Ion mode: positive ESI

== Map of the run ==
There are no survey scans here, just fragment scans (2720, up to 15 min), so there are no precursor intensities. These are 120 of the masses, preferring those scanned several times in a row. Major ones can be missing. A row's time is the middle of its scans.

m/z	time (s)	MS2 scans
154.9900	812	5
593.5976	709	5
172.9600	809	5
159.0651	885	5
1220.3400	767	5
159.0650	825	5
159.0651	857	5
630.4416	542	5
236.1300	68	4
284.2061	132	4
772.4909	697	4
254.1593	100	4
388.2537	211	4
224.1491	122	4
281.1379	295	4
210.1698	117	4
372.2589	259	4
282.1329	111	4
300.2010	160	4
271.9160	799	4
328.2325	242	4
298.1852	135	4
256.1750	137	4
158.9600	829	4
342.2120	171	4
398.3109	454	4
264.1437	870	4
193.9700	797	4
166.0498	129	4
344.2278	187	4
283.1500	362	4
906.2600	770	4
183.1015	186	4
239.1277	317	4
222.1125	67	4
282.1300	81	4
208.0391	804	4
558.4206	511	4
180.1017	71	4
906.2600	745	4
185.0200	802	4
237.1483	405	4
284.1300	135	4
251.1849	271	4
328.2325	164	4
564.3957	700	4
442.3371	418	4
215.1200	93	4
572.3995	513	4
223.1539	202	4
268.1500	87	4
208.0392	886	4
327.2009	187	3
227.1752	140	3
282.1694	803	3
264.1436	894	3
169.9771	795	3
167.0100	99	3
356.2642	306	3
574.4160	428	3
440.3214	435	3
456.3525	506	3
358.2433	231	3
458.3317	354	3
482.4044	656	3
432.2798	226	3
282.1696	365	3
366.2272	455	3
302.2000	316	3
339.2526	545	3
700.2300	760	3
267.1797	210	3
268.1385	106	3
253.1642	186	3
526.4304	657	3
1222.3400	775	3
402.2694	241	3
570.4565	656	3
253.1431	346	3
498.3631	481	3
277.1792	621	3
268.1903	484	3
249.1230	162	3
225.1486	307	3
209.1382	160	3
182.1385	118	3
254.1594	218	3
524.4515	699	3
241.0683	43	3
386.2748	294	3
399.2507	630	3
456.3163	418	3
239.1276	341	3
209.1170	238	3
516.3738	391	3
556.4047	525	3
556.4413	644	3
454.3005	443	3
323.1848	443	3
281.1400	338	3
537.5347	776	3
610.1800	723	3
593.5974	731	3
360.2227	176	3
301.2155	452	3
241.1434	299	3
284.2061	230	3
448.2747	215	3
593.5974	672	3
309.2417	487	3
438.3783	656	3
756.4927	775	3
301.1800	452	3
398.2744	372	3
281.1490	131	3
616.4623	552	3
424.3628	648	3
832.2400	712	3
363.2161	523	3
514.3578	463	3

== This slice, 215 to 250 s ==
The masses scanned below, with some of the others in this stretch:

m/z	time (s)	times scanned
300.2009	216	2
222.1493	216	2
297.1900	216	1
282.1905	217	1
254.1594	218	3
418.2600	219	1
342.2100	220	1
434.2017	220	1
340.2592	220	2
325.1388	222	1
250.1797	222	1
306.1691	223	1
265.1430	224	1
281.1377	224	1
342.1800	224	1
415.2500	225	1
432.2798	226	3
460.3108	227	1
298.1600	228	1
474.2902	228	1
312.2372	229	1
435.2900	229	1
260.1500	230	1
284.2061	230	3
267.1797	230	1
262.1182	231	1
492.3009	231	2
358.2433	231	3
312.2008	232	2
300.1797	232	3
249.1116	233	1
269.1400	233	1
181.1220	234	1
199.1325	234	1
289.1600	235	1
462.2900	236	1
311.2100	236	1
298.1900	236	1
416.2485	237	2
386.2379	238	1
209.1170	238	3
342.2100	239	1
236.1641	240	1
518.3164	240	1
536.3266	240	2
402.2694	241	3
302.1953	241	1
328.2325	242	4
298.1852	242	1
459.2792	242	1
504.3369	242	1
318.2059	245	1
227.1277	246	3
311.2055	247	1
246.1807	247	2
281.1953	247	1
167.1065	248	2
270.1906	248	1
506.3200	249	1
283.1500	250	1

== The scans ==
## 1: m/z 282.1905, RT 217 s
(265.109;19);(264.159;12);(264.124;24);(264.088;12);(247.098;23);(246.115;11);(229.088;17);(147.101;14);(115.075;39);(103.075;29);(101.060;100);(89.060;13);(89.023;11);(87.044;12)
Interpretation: Ion formula probably C12H28NO6+. Another ion of the same compound would help confirm this. Confidence 0.88.
Annotated peaks:
  m/z 147.101 C7H15O3+
  m/z 115.075 C6H11O2+
  m/z 103.075 C5H11O2+
  m/z 101.060 C5H9O2+
  m/z 89.060 C4H9O2+
  m/z 89.023 C3H5O3+
  m/z 87.044 C4H7O2+

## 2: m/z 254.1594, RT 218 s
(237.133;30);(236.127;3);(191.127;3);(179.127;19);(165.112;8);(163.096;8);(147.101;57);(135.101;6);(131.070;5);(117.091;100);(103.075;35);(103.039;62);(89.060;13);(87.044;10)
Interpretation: Ion C10H24NO6+, likely [M+NH4]+ of C10H20O6; structure open. Confidence 0.99. Class: Carboxylic acids and derivatives.
Annotated peaks:
  m/z 237.133 C10H21O6+
  m/z 179.127 C8H19O4+
  m/z 165.112 C7H17O4+
  m/z 163.096 C7H15O4+
  m/z 147.101 C7H15O3+
  m/z 135.101 C6H15O3+
  m/z 131.070 C6H11O3+
  m/z 117.091 C6H13O2+
  m/z 103.075 C5H11O2+
  m/z 103.039 C4H7O3+
  m/z 89.060 C4H9O2+
  m/z 87.044 C4H7O2+

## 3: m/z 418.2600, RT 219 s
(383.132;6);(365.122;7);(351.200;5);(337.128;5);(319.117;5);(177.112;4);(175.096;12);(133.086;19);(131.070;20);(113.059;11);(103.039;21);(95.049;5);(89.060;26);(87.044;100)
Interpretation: By mass alone: 131.070 C6H11O3+, 113.059 C6H9O2+, 103.039 C4H7O3+, 89.060 C4H9O2+, 87.044 C4H7O2+.

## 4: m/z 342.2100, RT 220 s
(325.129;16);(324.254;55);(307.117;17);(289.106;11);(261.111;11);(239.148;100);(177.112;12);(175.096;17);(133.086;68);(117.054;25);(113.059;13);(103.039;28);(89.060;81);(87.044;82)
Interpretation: Ion C14H32NO8+, likely [M+NH4]+ of C14H28O8; structure open. Confidence 0.78.
Annotated peaks:
  m/z 239.148 C10H23O6+
  m/z 177.112 C8H17O4+
  m/z 175.096 C8H15O4+
  m/z 117.054 C5H9O3+
  m/z 113.059 C6H9O2+
  m/z 103.039 C4H7O3+
  m/z 89.060 C4H9O2+
  m/z 87.044 C4H7O2+
Possible structures for C14H28O8 [M+NH4]+ (probability):
  COC(=O)CCOCCOCCOCCOCCOCCO, p=0.05
  CC(C)(OCCOCCOCCOCCOCCO)C(=O)O (in silico), p=0.04
  formylmethyl hexaethylene glycol, O=CCOCCOCCOCCOCCOCCOCCO, p=0.03
  not listed, p=0.88

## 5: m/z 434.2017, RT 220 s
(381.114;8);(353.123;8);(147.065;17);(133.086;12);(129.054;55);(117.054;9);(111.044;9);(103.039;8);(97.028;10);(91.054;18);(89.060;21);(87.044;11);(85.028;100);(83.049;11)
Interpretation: Ion C19H32NO10+, likely [M+NH4]+ of C19H28O10; structure open. Confidence 1.00.
Annotated peaks:
  m/z 353.123 C17H21O8+
  m/z 147.065 C6H11O4+
  m/z 129.054 C6H9O3+
  m/z 117.054 C5H9O3+
  m/z 111.044 C6H7O2+
  m/z 103.039 C4H7O3+
  m/z 97.028 C5H5O2+
  m/z 91.054 C7H7+
  m/z 89.060 C4H9O2+
  m/z 87.044 C4H7O2+
  m/z 85.028 C4H5O2+
  m/z 83.049 C5H7O+
Possible structures for C19H28O10 [M+NH4]+ (probability):
  hydrangeifolin I, CC1OC(OCC2OC(OCc3ccccc3)C(O)C(O)C2O)C(O)C(O)C1O, p=0.06
  CC1OC(OC2C(OCc3ccccc3)OC(CO)C(O)C2O)C(O)C(O)C1O, p=0.06
  not listed, p=0.88

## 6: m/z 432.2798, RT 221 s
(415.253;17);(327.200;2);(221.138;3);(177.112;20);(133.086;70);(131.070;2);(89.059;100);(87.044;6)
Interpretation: [M+NH4]+ of C18H38O10, probably Nonaethylene glycol, OCCOCCOCCOCCOCCOCCOCCOCCOCCO. Confidence 0.88. Class: Organooxygen compounds.
Annotated peaks:
  m/z 415.253 C18H39O10+
  m/z 177.112 C8H17O4+ (piece *CCOCCOCCOCCO)
  m/z 89.059 C4H9O2+ (piece *CCOCCO)
  m/z 87.044 C4H7O2+
Possible structures for C18H38O10 [M+NH4]+ (probability):
  Nonaethylene glycol, OCCOCCOCCOCCOCCOCCOCCOCCOCCO, p=0.88
  not listed, p=0.12

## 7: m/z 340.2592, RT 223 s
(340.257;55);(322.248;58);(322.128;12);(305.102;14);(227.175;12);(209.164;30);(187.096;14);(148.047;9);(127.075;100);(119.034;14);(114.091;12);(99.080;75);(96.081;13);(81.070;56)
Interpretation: Ion formula probably C18H34N3O3+. Confidence 0.77.
Annotated peaks:
  m/z 340.257 C18H34N3O3+ precursor
  m/z 322.248 C18H32N3O2+
  m/z 227.175 C12H23N2O2+
  m/z 209.164 C12H21N2O+
  m/z 127.075 C7H11O2+
  m/z 114.091 C6H12NO+
  m/z 99.080 C6H11O+
  m/z 96.081 C6H10N+
  m/z 81.070 C6H9+

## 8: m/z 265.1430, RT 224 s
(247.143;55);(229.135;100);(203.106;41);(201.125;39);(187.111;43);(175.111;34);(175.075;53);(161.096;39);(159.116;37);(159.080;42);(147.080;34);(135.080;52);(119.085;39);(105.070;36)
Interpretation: Ion C15H21O4+, likely [M+H]+ of C15H20O4; structure open. Confidence 0.92.
Annotated peaks:
  m/z 203.106 C13H15O2+
  m/z 187.111 C13H15O+
  m/z 175.111 C12H15O+
  m/z 175.075 C11H11O2+
  m/z 161.096 C11H13O+
  m/z 159.080 C11H11O+
  m/z 147.080 C10H11O+
  m/z 135.080 C9H11O+
  m/z 119.085 C9H11+
  m/z 105.070 C8H9+

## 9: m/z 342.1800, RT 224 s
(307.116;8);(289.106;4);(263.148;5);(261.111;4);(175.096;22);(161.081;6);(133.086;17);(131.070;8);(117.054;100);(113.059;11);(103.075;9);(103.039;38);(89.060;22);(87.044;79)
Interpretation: By mass alone: 161.081 C7H13O4+, 131.070 C6H11O3+, 117.054 C5H9O3+, 113.059 C6H9O2+, 103.075 C5H11O2+, 103.039 C4H7O3+, 89.060 C4H9O2+, 87.044 C4H7O2+.

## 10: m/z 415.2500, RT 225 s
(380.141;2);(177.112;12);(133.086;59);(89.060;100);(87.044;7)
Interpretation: Tentative formulas, best first: C22H39O5S+ 0.53. Top candidate: [M+H]+ of C22H38O5S. By mass alone: 89.060 C4H9O2+, 87.044 C4H7O2+.

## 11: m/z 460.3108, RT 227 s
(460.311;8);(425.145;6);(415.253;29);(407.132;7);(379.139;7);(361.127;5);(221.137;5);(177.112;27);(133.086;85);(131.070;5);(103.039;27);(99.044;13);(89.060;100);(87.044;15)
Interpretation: [M+NH4]+ of C20H42O10; best candidate, uncertain: PEG-10EO, CCOCCOCCOCCOCCOCCOCCOCCOCCOCCO. Confidence 0.52. Class: Organooxygen compounds.
Annotated peaks:
  m/z 460.311 C20H46NO10+ precursor
  m/z 415.253 C18H39O10+
  m/z 221.137 C10H21O5+
  m/z 177.112 C8H17O4+
  m/z 131.070 C6H11O3+
  m/z 103.039 C4H7O3+
  m/z 99.044 C5H7O2+
  m/z 89.060 C4H9O2+
  m/z 87.044 C4H7O2+
Possible structures for C20H42O10 [M+NH4]+ (probability):
  PEG-10EO, CCOCCOCCOCCOCCOCCOCCOCCOCCOCCO, p=0.52
  not listed, p=0.48

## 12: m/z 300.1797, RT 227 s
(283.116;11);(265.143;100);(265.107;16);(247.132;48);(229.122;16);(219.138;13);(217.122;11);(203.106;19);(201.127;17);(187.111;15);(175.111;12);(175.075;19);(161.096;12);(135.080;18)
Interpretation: Ion C15H26NO5+, likely [M+NH4]+ of C15H22O5; structure open. Confidence 0.98.
Annotated peaks:
  m/z 265.143 C15H21O4+
  m/z 247.132 C15H19O3+
  m/z 229.122 C15H17O2+
  m/z 219.138 C14H19O2+
  m/z 217.122 C14H17O2+
  m/z 203.106 C13H15O2+
  m/z 201.127 C14H17O+
  m/z 187.111 C13H15O+
  m/z 175.111 C12H15O+
  m/z 161.096 C11H13O+
  m/z 135.080 C9H11O+

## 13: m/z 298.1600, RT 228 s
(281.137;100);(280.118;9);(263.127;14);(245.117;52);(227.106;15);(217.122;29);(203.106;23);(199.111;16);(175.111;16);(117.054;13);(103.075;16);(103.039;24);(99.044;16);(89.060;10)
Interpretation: By mass alone: 117.054 C5H9O3+, 103.075 C5H11O2+, 103.039 C4H7O3+, 99.044 C5H7O2+, 89.060 C4H9O2+.

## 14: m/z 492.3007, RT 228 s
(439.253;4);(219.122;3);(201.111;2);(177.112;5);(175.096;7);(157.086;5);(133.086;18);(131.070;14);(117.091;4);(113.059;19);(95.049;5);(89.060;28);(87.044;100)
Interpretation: [M+NH4]+ of C20H42O12; a weak lead is OCCOCCOCCOCCOCCOOCCOCCOCCOCCOCCO or something close to it. Confidence 0.52. Class: Organooxygen compounds.
Annotated peaks:
  m/z 177.112 C8H17O4+
  m/z 175.096 C8H15O4+
  m/z 157.086 C8H13O3+
  m/z 131.070 C6H11O3+
  m/z 113.059 C6H9O2+
  m/z 95.049 C6H7O+
  m/z 89.060 C4H9O2+
  m/z 87.044 C4H7O2+
Possible structures for C20H42O12 [M+NH4]+ (probability):
  OCCOCCOCCOCCOCCOOCCOCCOCCOCCOCCO, p=0.20
  not listed, p=0.80

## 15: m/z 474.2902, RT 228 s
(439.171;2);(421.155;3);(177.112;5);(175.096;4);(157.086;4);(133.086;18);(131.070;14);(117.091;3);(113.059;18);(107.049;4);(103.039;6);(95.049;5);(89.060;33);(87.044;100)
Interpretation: Ion C20H44NO11+, likely [M+NH4]+ of C20H40O11; structure open. Confidence 0.90.
Annotated peaks:
  m/z 177.112 C8H17O4+
  m/z 175.096 C8H15O4+
  m/z 131.070 C6H11O3+
  m/z 113.059 C6H9O2+
  m/z 103.039 C4H7O3+
  m/z 95.049 C6H7O+
  m/z 89.060 C4H9O2+
  m/z 87.044 C4H7O2+

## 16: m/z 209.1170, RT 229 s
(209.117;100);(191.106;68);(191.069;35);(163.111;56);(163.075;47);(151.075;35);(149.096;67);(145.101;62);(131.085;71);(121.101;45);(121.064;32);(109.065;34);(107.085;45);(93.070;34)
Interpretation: [M+H-H2O]+ of C12H18O4; a weak lead is 12-hydroxyjasmonic acid, O=C(O)CC1CCC(=O)C1CC=CCCO or something close to it. Confidence 0.63.
Annotated peaks:
  m/z 209.117 C12H17O3+ precursor
  m/z 191.106 C12H15O2+
  m/z 163.111 C11H15O+
  m/z 163.075 C10H11O2+
  m/z 151.075 C9H11O2+
  m/z 149.096 C10H13O+
  m/z 131.085 C10H11+
  m/z 121.064 C8H9O+
  m/z 109.065 C7H9O+
  m/z 107.085 C8H11+
  m/z 93.070 C7H9+
Possible structures for C12H18O4 [M+H-H2O]+ (probability):
  12-hydroxyjasmonic acid, O=C(O)CC1CCC(=O)C1CC=CCCO, p=0.22
  4'-hydroxyjasmonic acid, CC(O)C=CCC1C(=O)CCC1CC(=O)O, p=0.06
  not listed, p=0.72

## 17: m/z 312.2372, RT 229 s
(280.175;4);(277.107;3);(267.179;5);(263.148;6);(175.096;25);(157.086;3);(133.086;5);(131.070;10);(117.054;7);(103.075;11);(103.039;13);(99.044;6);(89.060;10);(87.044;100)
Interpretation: Ion formula probably C14H34NO6+. Confidence 0.63.
Annotated peaks:
  m/z 267.179 C12H27O6+
  m/z 131.070 C6H11O3+
  m/z 117.054 C5H9O3+
  m/z 103.075 C5H11O2+
  m/z 103.039 C4H7O3+
  m/z 99.044 C5H7O2+
  m/z 89.060 C4H9O2+
  m/z 87.044 C4H7O2+

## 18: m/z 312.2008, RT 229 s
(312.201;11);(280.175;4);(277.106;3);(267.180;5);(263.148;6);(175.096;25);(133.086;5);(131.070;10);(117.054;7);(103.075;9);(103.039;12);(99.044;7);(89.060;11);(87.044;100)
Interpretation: Ion C13H30NO7+, likely [M+NH4]+ of C13H26O7; structure open. Confidence 0.94. Class: Organooxygen compounds.
Annotated peaks:
  m/z 312.201 C13H30NO7+ precursor
  m/z 280.175 C12H26NO6+
  m/z 267.180 C12H27O6+
  m/z 263.148 C12H23O6+
  m/z 131.070 C6H11O3+
  m/z 117.054 C5H9O3+
  m/z 103.075 C5H11O2+
  m/z 103.039 C4H7O3+
  m/z 99.044 C5H7O2+
  m/z 89.060 C4H9O2+
  m/z 87.044 C4H7O2+
Possible structures for C13H26O7 [M+NH4]+ (probability):
  COCCOCCOCCOCCOCCOC(C)=O, p=0.18
  2-methoxy-1,4,7,10,13,16-hexaoxacyclooctadecane, COC1COCCOCCOCCOCCOCCO1, p=0.07
  COCCOCCOCCOCCOCCOCC=O, p=0.03
  not listed, p=0.72

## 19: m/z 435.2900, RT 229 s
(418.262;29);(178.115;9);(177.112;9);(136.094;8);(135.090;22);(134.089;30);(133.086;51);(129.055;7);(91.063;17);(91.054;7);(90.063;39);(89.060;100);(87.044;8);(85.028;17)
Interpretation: By mass alone: 129.055 C6H9O3+, 91.054 C7H7+, 89.060 C4H9O2+, 87.044 C4H7O2+, 85.028 C4H5O2+.

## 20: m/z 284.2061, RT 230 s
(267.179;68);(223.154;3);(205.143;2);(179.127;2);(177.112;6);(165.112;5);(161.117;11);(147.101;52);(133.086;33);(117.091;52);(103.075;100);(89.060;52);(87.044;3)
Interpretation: Ion C12H30NO6+, likely [M+NH4]+ of C12H26O6; structure open. Confidence 0.93. Class: Organooxygen compounds.
Annotated peaks:
  m/z 267.179 C12H27O6+
  m/z 165.112 C7H17O4+
  m/z 147.101 C7H15O3+
  m/z 117.091 C6H13O2+
  m/z 103.075 C5H11O2+
  m/z 89.060 C4H9O2+
Possible structures for C12H26O6 [M+NH4]+ (probability):
  CC(CO)OCC(C)OCCOCCOCCO (in silico), p=0.05
  CC(O)COC(C)COCCOCCOCCO (in silico), p=0.05
  COCCOCCOCCOCCOC(C)CO, p=0.03
  not listed, p=0.87

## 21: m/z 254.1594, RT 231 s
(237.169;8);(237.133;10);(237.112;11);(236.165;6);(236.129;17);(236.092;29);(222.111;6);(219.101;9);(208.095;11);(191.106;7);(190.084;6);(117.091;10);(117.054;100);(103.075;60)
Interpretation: Ion C10H24NO6+, likely [M+NH4]+ of C10H20O6; structure open. Confidence 0.98. Class: Carboxylic acids and derivatives.
Annotated peaks:
  m/z 237.133 C10H21O6+
  m/z 117.091 C6H13O2+
  m/z 117.054 C5H9O3+
  m/z 103.075 C5H11O2+
Possible structures for C10H20O6 [M+NH4]+ (probability):
  methyl 2-[2-[2-(2-methoxyethoxy)ethoxy]ethoxy]acetate, COCCOCCOCCOCC(=O)OC, p=0.18
  2-[2-(2-methoxyethoxy)ethoxy]ethyl 2-methoxyacetate, COCCOCCOCCOC(=O)COC, p=0.08
  not listed, p=0.74

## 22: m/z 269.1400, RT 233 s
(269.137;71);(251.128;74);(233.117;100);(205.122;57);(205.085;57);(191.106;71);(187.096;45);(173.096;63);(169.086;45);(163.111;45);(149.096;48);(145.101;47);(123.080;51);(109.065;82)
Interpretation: By mass alone: 169.086 C9H13O3+, 163.111 C11H15O+, 149.096 C10H13O+, 123.080 C8H11O+, 109.065 C7H9O+.

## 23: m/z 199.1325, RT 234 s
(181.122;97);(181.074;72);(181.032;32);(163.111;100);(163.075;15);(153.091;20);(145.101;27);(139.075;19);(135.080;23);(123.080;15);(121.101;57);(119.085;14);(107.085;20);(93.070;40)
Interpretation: Ion C11H19O3+, likely [M+H]+ of C11H18O3; structure open. Confidence 0.85.
Annotated peaks:
  m/z 181.122 C11H17O2+
  m/z 163.111 C11H15O+
  m/z 153.091 C9H13O2+
  m/z 139.075 C8H11O2+
  m/z 135.080 C9H11O+
  m/z 123.080 C8H11O+
  m/z 119.085 C9H11+
  m/z 107.085 C8H11+
  m/z 93.070 C7H9+

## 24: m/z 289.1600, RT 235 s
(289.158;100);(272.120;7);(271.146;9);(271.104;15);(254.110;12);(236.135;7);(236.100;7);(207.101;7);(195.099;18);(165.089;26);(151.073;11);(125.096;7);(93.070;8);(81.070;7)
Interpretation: By mass alone: 125.096 C8H13O+, 93.070 C7H9+, 81.070 C6H9+.

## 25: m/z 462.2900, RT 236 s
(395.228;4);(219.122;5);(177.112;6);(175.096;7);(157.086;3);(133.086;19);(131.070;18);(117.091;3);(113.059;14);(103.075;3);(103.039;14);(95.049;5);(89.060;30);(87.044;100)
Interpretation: Ion C19H44NO11+, likely [M+NH4]+ of C19H40O11; structure open. Confidence 0.74. Class: Organooxygen compounds.
Annotated peaks:
  m/z 219.122 C10H19O5+
  m/z 177.112 C8H17O4+
  m/z 175.096 C8H15O4+
  m/z 131.070 C6H11O3+
  m/z 113.059 C6H9O2+
  m/z 103.039 C4H7O3+
  m/z 95.049 C6H7O+
  m/z 89.060 C4H9O2+
  m/z 87.044 C4H7O2+
Possible structures for C19H40O11 [M+NH4]+ (probability):
  COC(O)COCCOCCOCCOCCOCCOCCOCCOCCO, p=0.18
  OCCOCCOCCOCCOCCOCCOCCOCCOCCOCO, p=0.05
  not listed, p=0.77

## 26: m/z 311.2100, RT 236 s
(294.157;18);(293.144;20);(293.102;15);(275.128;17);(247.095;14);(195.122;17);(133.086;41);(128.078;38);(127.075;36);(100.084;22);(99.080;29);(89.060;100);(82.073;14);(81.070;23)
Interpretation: By mass alone: 99.080 C6H11O+, 89.060 C4H9O2+, 81.070 C6H9+.

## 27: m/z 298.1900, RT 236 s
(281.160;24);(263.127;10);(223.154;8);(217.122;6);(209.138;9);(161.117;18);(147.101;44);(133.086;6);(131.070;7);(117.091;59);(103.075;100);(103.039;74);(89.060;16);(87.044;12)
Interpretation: By mass alone: 161.117 C8H17O3+, 147.101 C7H15O3+, 117.091 C6H13O2+, 103.075 C5H11O2+, 89.060 C4H9O2+, 87.044 C4H7O2+.

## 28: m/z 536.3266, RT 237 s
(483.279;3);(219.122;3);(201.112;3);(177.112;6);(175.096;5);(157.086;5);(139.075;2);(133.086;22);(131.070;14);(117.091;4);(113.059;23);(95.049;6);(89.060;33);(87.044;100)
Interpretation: Ion C22H50NO13+, likely [M+NH4]+ of C22H46O13; structure open. Confidence 0.84. Class: Organooxygen compounds.
Annotated peaks:
  m/z 177.112 C8H17O4+
  m/z 175.096 C8H15O4+
  m/z 157.086 C8H13O3+
  m/z 131.070 C6H11O3+
  m/z 113.059 C6H9O2+
  m/z 95.049 C6H7O+
  m/z 89.060 C4H9O2+
  m/z 87.044 C4H7O2+

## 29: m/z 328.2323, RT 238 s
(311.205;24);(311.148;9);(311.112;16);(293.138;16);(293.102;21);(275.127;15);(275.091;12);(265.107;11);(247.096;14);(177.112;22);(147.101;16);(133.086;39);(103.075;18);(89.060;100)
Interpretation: [M+NH4]+ of C14H30O7; best candidate, uncertain: COCCOCCOCCOCCOCCOCCOC. Confidence 0.51. Class: Organooxygen compounds. This scan alone may not settle the call.
Annotated peaks:
  m/z 311.205 C14H31O7+
  m/z 177.112 C8H17O4+
  m/z 147.101 C7H15O3+
  m/z 103.075 C5H11O2+
  m/z 89.060 C4H9O2+
Possible structures for C14H30O7 [M+NH4]+ (probability):
  COCCOCCOCCOCCOCCOCCOC, p=0.51
  not listed, p=0.49

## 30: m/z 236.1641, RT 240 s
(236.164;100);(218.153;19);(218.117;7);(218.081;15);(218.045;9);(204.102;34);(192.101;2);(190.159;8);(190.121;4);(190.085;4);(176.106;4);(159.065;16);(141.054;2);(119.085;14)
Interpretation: Ion formula probably C14H22NO2+.

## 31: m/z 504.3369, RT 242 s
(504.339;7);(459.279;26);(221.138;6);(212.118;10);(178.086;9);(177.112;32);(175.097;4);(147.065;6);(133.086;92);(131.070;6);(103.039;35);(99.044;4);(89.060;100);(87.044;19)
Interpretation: [M+NH4]+ of C22H46O11; a weak lead is OCCOCCOCCOCCOCCCCOCCOCCOCCOCCOCCO or something close to it. Confidence 0.52. Class: Organooxygen compounds.
Annotated peaks:
  m/z 504.339 C22H50NO11+ precursor
  m/z 459.279 C20H43O11+
  m/z 221.138 C10H21O5+
  m/z 178.086 C10H12NO2+
  m/z 177.112 C8H17O4+
  m/z 147.065 C6H11O4+
  m/z 131.070 C6H11O3+
  m/z 103.039 C4H7O3+
  m/z 89.060 C4H9O2+
  m/z 87.044 C4H7O2+

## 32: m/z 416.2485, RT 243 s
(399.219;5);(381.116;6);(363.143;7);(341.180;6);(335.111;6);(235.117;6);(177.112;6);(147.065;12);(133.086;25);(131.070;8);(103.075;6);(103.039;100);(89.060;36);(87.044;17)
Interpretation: Ion C17H38NO10+, likely [M+NH4]+ of C17H34O10; structure open. Confidence 0.90.
Annotated peaks:
  m/z 341.180 C14H29O9+
  m/z 177.112 C8H17O4+
  m/z 147.065 C6H11O4+
  m/z 131.070 C6H11O3+
  m/z 103.075 C5H11O2+
  m/z 103.039 C4H7O3+
  m/z 89.060 C4H9O2+
  m/z 87.044 C4H7O2+
Possible structures for C17H34O10 [M+NH4]+ (probability):
  COC(=O)COCCOCCOCCOCCOCCOCCOCCO, p=0.37
  O=C(O)CCOCCOCCOCCOCCOCCOCCOCCO, p=0.07
  not listed, p=0.56

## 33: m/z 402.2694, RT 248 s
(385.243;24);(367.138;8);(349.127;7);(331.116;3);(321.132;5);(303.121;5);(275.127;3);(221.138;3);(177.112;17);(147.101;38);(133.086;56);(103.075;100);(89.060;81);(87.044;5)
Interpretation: [M+NH4]+ of C17H36O9, probably COCCOCCOCCOCCOCCOCCOCCOCCO. Confidence 0.75. Class: Organooxygen compounds.
Annotated peaks:
  m/z 385.243 C17H37O9+
  m/z 177.112 C8H17O4+
  m/z 147.101 C7H15O3+ (piece *CCOCCOCCOC)
  m/z 103.075 C5H11O2+ (piece *CCOCCOC)
  m/z 89.060 C4H9O2+
  m/z 87.044 C4H7O2+
Possible structures for C17H36O9 [M+NH4]+ (probability):
  COCCOCCOCCOCCOCCOCCOCCOCCO, p=0.75
  not listed, p=0.25

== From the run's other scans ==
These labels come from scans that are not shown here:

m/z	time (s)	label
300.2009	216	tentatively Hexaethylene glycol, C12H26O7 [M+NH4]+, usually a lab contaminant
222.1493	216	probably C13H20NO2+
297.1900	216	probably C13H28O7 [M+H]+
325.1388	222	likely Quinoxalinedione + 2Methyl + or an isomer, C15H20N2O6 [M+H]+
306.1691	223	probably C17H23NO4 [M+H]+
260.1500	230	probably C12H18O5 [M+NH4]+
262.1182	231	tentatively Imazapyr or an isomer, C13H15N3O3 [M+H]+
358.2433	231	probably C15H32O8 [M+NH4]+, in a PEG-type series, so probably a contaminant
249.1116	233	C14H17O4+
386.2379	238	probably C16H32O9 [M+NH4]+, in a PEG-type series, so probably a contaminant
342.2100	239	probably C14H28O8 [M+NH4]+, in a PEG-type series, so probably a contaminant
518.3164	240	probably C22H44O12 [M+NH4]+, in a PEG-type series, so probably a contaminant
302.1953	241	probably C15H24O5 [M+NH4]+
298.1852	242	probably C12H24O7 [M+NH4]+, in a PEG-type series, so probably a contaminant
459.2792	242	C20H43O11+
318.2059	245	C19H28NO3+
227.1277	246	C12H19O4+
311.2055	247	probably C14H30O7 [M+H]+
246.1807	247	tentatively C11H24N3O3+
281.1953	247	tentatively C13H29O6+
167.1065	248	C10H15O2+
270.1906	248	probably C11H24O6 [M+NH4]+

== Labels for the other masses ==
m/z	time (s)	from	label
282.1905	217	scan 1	tentatively C12H28NO6+
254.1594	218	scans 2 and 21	probably C10H20O6 [M+NH4]+, in a PEG-type series, so probably a contaminant
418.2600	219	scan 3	unknown
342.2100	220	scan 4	probably C14H28O8 [M+NH4]+, in a PEG-type series, so probably a contaminant
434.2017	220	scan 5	probably C19H28O10 [M+NH4]+
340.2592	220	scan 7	tentatively C18H34N3O3+
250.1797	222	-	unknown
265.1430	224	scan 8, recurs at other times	probably C15H20O4 [M+H]+ (perhaps background, or a peak's tail)
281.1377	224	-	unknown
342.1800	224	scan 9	unknown
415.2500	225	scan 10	unknown
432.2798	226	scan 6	likely Nonaethylene glycol, C18H38O10 [M+NH4]+, usually a lab contaminant
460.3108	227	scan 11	tentatively PEG-10EO, C20H42O10 [M+NH4]+, usually a lab contaminant
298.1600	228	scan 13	unknown
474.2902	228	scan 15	probably C20H40O11 [M+NH4]+, in a PEG-type series, so probably a contaminant
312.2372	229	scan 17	tentatively C14H34NO6+
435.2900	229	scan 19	unknown
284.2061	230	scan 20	probably C12H26O6 [M+NH4]+, in a PEG-type series, so probably a contaminant
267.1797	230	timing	probably [M+H]+ of the molecule that gives 284.2061 (C12H26O6), in a PEG-type series, so probably a contaminant
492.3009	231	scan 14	tentatively OCCOCCOCCOCCOCCOOCCOCCOCCOCCOCCO or an isomer, C20H42O12 [M+NH4]+, usually a lab contaminant
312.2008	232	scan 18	probably C13H26O7 [M+NH4]+
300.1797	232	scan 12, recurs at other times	probably C15H22O5 [M+NH4]+ (perhaps background, or a peak's tail)
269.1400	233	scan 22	unknown
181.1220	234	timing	probably [M+H-H2O]+ of the molecule that gives 199.1325 (C11H18O3)
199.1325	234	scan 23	probably C11H18O3 [M+H]+
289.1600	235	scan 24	unknown
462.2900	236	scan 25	probably C19H40O11 [M+NH4]+
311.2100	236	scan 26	unknown
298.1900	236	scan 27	unknown
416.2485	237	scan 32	probably C17H34O10 [M+NH4]+
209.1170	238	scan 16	tentatively 12-hydroxyjasmonic acid or an isomer, C12H18O4 [M+H-H2O]+
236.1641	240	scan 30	tentatively C14H22NO2+
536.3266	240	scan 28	probably C22H46O13 [M+NH4]+, in a PEG-type series, so probably a contaminant
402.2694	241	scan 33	likely COCCOCCOCCOCCOCCOCCOCCOCCO, C17H36O9 [M+NH4]+, usually a lab contaminant
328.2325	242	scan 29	tentatively COCCOCCOCCOCCOCCOCCOC, C14H30O7 [M+NH4]+, usually a lab contaminant
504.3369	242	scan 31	tentatively OCCOCCOCCOCCOCCCCOCCOCCOCCOCCOCCO or an isomer, C22H46O11 [M+NH4]+, usually a lab contaminant
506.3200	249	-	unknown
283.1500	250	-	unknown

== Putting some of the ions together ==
- At 230 s, 2 masses probably come from one molecule, C12H26O6, in a PEG-type series, so probably a contaminant: 284.2061 [M+NH4]+ and 267.1797 [M+H]+.
- At 234 s, 2 masses probably come from one molecule, C11H18O3: 199.1325 [M+H]+ and 181.1220 [M+H-H2O]+.